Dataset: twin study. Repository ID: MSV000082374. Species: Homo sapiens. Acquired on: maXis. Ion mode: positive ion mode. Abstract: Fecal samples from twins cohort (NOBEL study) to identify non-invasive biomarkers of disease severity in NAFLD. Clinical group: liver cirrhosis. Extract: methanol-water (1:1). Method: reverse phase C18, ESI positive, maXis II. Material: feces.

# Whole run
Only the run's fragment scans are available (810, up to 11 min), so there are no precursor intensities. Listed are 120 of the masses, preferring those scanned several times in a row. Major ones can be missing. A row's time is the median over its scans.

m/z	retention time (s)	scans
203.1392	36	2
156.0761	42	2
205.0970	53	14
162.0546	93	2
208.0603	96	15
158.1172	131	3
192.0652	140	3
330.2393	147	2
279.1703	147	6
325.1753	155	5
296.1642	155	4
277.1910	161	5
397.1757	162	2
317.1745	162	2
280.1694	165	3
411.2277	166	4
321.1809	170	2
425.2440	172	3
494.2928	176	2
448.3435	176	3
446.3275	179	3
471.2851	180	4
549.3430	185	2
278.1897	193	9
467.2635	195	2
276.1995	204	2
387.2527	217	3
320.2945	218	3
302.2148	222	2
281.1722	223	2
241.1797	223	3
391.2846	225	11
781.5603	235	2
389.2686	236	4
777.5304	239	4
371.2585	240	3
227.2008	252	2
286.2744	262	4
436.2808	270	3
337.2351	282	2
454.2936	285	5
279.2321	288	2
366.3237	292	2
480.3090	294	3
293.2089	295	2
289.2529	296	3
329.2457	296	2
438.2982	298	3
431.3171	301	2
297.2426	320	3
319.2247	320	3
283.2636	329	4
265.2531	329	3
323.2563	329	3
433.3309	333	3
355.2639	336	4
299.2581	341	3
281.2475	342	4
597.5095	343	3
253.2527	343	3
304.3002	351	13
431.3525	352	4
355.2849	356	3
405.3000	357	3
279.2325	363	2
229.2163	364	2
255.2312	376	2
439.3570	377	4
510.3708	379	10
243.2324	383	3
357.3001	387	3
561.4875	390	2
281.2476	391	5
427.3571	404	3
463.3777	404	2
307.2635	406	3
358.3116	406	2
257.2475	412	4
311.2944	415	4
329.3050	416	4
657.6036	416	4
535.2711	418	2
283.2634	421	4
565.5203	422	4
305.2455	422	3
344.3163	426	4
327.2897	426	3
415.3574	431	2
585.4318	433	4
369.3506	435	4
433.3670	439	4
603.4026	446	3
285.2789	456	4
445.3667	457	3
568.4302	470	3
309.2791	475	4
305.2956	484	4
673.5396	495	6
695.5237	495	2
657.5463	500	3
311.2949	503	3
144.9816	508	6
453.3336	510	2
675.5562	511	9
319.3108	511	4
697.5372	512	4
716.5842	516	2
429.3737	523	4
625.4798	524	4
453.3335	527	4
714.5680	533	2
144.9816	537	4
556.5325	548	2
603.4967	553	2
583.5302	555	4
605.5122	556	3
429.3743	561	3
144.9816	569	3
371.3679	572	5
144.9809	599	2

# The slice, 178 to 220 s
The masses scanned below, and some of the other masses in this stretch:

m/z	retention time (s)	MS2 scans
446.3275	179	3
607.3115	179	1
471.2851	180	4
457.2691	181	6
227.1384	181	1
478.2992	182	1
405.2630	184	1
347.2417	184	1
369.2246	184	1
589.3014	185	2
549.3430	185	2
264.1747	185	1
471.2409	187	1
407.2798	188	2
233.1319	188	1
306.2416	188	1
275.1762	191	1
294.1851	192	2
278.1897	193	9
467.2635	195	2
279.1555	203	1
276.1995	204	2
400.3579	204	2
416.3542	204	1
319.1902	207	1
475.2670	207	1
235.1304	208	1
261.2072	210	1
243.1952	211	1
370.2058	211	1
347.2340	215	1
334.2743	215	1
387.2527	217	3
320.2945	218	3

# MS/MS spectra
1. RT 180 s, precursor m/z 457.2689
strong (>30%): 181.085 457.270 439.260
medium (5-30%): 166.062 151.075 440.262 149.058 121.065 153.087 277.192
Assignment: Ion C26H37N2O5+, likely [M+H]+ of C26H36N2O5; structure open. Estimated probability 0.83. Class: Benzene and substituted derivatives.
Peak formulas, by exact mass:
457.270 = precursor
439.260 = C26H35N2O4+ loss of H2O
277.192 = C21H25+
181.085 = C10H13O3+
166.062 = C9H10O3+•
153.087 = C4H13N2O4+
151.075 = C9H11O2+
149.058 = C9H9O2+
121.065 = C8H9O+

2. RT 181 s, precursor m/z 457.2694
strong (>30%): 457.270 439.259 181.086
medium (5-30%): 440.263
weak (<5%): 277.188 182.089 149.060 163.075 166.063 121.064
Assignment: Ion C26H37N2O5+, likely [M+H]+ of C26H36N2O5; structure open. Estimated probability 0.84. Class: Benzene and substituted derivatives.
Peak formulas, by exact mass:
457.270 = precursor
439.259 = C26H35N2O4+ loss of H2O
277.188 = C16H25N2O2+
181.086 = C10H13O3+
163.075 = C10H11O2+
149.060 = C9H9O2+
121.064 = C8H9O+

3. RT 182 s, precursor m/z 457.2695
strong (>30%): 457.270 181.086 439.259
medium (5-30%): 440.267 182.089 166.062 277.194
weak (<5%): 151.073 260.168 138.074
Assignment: Ion C26H37N2O5+, likely [M+H]+ of C26H36N2O5; structure open. Estimated probability 0.82. Class: Benzene and substituted derivatives.
Peak formulas, by exact mass:
457.270 = precursor
440.267 = C26H36N2O4+•
439.259 = C26H35N2O4+ loss of H2O
277.194 = C21H25+
181.086 = C10H13O3+
166.062 = C9H10O3+•

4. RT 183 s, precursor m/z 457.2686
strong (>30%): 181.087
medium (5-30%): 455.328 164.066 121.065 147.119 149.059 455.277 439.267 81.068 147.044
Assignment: Composition C26H37N2O5+; not identified further. This scan alone may not settle the call.

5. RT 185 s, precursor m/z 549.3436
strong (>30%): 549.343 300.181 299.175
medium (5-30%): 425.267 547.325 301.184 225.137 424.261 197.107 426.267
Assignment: Ion C32H45N4O4+, likely [M+H]+ of C32H44N4O4; structure open. Estimated probability 0.88. Class: Tetrapyrroles and derivatives. This scan alone may not settle the call.
Peak formulas, by exact mass:
549.343 = precursor
426.267 = C29H34N2O+•
425.267 = C27H37O4+
424.261 = C30H34NO+
300.181 = C18H24N2O2+•
299.175 = C18H23N2O2+
225.137 = C15H17N2+
197.107 = C13H13N2+

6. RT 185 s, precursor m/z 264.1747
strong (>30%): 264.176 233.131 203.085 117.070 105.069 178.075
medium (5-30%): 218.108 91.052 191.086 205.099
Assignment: Neutral losses: CH5N to 233.131. Ranked ion formulas (unconfirmed): C19H22N+ 0.89. The first would be C19H21N as [M+H]+. Under C19H22N+: assigned product ions: 233.131 C18H17+, 205.099 C16H13+, 117.070 C9H9+, 105.069 C8H9+. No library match.

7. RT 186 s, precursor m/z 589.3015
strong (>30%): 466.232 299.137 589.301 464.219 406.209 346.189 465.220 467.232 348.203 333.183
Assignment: Best ion formula, uncertain: C33H41N4O6+. Estimated probability 0.53. Class: Tetrapyrroles and derivatives.
Peak formulas, by exact mass:
589.301 = precursor
466.232 = C26H32N3O5+
406.209 = C24H28N3O3+
348.203 = C19H28N2O4+•
346.189 = C22H24N3O+
333.183 = C23H25O2+
299.137 = C17H19N2O3+
Structure candidates for C33H40N4O6 [M+H]+, most likely first:
C=CC1=C(C)C(CC2=NC(=Cc3[nH]c(CC4NC(=O)C(C)=C4CC)c(C)c3CCC(=O)O)C(CCC(=O)O)=C2C)NC1=O (0.39)
other (0.61)

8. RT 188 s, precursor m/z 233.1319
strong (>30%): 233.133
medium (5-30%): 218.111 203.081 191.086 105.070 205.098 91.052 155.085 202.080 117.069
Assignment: Best ion formula, uncertain: C18H17+. Possibly formed in the source.

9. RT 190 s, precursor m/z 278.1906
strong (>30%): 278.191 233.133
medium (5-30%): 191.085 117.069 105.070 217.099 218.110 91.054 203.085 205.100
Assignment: Neutral losses: C2H7N to 233.133. By mass alone: 105.070 C8H9+, 91.054 C7H7+. Possible markers: 91.054 (benzyl or tropylium). No confident formula. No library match.

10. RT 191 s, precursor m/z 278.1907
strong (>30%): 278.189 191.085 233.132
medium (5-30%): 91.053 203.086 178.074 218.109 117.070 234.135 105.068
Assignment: Composition C20H24N+; not identified further. This scan alone may not settle the call. Estimated probability 0.98.
Peak formulas, by exact mass:
278.189 = precursor
233.132 = C18H17+ loss of C2H7N
218.109 = C17H14+•
191.085 = C15H11+ loss of C5H13N
117.070 = C9H9+
91.053 = C7H7+

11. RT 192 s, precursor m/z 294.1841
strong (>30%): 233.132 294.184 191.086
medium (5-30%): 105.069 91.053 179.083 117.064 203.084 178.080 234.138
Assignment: By mass alone: 105.069 C8H9+, 91.053 C7H7+. Possible markers: 91.053 (benzyl or tropylium). No confident formula. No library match.

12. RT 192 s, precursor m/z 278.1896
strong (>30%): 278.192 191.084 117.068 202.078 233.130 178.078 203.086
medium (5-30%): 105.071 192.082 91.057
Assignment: Ranked ion formulas (unconfirmed): C20H24N+ 0.80. The first would be C20H23N as [M+H]+. Under C20H24N+: assigned product ions: 191.084 C15H11+, 117.068 C9H9+. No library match.

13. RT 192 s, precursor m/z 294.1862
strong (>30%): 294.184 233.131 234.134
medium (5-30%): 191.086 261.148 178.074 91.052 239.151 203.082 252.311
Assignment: No confident formula. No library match.

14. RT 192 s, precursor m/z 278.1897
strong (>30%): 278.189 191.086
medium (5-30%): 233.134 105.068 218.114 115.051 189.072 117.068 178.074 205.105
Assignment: Composition C20H24N+; not identified further. This scan alone may not settle the call.

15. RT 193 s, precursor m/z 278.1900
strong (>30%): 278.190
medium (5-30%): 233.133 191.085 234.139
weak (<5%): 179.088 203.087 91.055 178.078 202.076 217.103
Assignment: Composition C20H24N+; not identified further. Estimated probability 1.00.
Peak formulas, by exact mass:
278.190 = precursor
233.133 = C18H17+ loss of C2H7N
191.085 = C15H11+ loss of C5H13N
178.078 = C14H10+•
91.055 = C7H7+

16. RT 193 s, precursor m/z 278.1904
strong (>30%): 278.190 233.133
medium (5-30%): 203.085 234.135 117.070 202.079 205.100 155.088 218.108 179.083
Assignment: Composition C20H24N+; not identified further.

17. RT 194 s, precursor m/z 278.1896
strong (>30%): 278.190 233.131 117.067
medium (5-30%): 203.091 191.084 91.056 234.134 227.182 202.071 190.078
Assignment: Composition C20H24N+; not identified further.

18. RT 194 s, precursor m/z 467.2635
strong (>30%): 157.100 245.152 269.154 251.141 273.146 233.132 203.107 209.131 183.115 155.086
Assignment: Ion C25H39O8+, likely [M+H]+ of C25H38O8; structure open. Estimated probability 0.92.
Peak formulas, by exact mass:
273.146 = C17H21O3+
251.141 = C18H19O+
245.152 = C16H21O2+
233.132 = C18H17+
209.131 = C16H17+
157.100 = C12H13+

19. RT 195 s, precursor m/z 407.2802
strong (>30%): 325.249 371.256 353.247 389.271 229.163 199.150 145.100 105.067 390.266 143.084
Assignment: Ion C24H39O5+, likely [M+H]+ of C24H38O5; structure open.

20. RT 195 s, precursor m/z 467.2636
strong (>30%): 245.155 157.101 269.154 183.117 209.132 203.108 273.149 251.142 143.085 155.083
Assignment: Best ion formula, uncertain: C25H39O8+. This scan alone may not settle the call.

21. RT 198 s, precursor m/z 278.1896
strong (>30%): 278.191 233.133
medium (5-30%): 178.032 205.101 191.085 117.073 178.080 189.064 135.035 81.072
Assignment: Composition C20H24N+; not identified further.

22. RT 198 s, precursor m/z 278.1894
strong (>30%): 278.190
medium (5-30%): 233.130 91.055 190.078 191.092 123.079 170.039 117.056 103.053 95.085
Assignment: Composition C20H24N+; not identified further.

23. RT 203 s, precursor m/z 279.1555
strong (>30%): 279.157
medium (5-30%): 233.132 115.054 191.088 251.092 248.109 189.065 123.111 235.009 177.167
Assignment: No confident formula. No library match.

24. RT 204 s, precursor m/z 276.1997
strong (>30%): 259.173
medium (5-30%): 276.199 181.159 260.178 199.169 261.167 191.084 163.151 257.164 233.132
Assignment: Neutral losses: NH3 to 259.173. Ranked ion formulas (unconfirmed): C14H30NO2S+ 0.34. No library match.

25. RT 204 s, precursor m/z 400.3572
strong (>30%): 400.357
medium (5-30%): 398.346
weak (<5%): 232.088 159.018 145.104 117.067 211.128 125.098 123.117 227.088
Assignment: Best ion formula, uncertain: C27H46NO+. This scan alone may not settle the call.

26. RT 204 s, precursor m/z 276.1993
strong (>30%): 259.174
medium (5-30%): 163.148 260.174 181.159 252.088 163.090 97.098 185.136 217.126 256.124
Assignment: No confident formula. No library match.

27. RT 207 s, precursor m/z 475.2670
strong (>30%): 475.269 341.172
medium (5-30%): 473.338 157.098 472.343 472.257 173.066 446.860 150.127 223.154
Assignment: By mass alone: 150.127 C10H16N+. No confident formula. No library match.

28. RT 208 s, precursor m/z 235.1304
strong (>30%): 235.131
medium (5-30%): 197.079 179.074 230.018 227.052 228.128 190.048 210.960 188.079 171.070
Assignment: Composition C12H20NaO3+; not identified further. Another ion of the same compound would help confirm this.

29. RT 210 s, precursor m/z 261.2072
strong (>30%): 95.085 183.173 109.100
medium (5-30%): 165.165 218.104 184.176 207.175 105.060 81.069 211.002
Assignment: Neutral losses: 3 H2O to 207.175. Ranked ion formulas (unconfirmed): C14H29O4+ 0.18. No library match.

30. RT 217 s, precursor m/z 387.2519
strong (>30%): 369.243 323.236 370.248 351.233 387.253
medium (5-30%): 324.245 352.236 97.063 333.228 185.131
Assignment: Composition C24H35O4+; not identified further. Estimated probability 1.00. Class: Steroids and steroid derivatives.
Peak formulas, by exact mass:
387.253 = precursor
369.243 = C24H33O3+ loss of H2O
351.233 = C24H31O2+ loss of 2 H2O
323.236 = C23H31O+ loss of CH2O2 + H2O
185.131 = C14H17+
97.063 = C6H9O+

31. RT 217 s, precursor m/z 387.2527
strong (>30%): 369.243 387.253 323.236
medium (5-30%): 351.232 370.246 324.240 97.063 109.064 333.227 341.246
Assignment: [M+H]+ of C24H34O4; a weak lead is 3,12-Dioxochol-4-en-24-oic Acid, CC(CCC(=O)O)C1CCC2C3CCC4=CC(=O)CCC4(C)C3CC(=O)C12C or something close to it. Estimated probability 0.50. Class: Steroids and steroid derivatives.
Peak formulas, by exact mass:
387.253 = precursor
369.243 = C24H33O3+ loss of H2O
351.232 = C24H31O2+ loss of 2 H2O
341.246 = C23H33O2+ loss of CH2O2
323.236 = C23H31O+ loss of CH2O2 + H2O
109.064 = C7H9O+
97.063 = C6H9O+
Structure candidates for C24H34O4 [M+H]+, most likely first:
3,12-Dioxochol-4-en-24-oic Acid, CC(CCC(=O)O)C1CCC2C3CCC4=CC(=O)CCC4(C)C3CC(=O)C12C (0.40)
CC12CCC(=O)C=C1CCC1C2CCC2(C)C1C1CCC1C2(O)CCC(=O)O (0.03)
other (0.57)

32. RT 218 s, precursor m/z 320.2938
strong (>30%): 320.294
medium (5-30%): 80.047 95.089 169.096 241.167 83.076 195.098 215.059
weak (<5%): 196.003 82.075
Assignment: Best ion formula, uncertain: C21H38NO+. This scan alone may not settle the call.

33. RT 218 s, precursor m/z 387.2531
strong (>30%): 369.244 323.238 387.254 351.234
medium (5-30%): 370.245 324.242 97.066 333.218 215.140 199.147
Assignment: Composition C24H35O4+; not identified further. This scan alone may not settle the call.

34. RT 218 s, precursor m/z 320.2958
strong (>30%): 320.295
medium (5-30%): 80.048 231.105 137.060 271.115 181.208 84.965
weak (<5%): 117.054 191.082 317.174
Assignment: Best ion formula, uncertain: C21H38NO+. This scan alone may not settle the call.

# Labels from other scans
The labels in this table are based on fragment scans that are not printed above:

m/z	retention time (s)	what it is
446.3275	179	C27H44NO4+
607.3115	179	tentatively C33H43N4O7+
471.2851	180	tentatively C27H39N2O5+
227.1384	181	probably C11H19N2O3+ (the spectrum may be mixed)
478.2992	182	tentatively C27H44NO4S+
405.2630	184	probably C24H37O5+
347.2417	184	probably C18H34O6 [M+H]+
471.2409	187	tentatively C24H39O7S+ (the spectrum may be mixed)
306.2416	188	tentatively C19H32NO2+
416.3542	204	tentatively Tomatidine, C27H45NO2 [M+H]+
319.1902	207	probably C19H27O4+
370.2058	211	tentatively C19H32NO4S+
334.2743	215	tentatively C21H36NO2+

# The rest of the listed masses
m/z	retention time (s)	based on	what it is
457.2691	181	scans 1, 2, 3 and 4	probably C26H36N2O5 [M+H]+
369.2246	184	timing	probably [M+Na]+ of the molecule that gives 347.2417 (C18H34O6)
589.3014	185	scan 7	tentatively C33H41N4O6+
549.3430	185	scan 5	probably C32H44N4O4 [M+H]+
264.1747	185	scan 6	no label
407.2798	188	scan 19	probably C24H38O5 [M+H]+
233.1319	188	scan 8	tentatively C18H17+
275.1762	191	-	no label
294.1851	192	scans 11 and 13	no label
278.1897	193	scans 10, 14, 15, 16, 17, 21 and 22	probably C20H24N+
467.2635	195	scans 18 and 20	probably C25H38O8 [M+H]+
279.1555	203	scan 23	no label
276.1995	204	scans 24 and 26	no label
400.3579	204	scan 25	tentatively C27H46NO+
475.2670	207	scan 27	no label
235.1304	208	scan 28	probably C12H20NaO3+
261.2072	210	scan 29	no label
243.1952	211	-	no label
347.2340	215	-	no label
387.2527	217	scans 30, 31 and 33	tentatively 3,12-Dioxochol-4-en-24-oic Acid or an isomer, C24H34O4 [M+H]+
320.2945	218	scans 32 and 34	tentatively C21H38NO+

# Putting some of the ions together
- At 184 s, 2 masses probably come from one molecule, C18H34O6: 347.2417 [M+H]+ and 369.2246 [M+Na]+.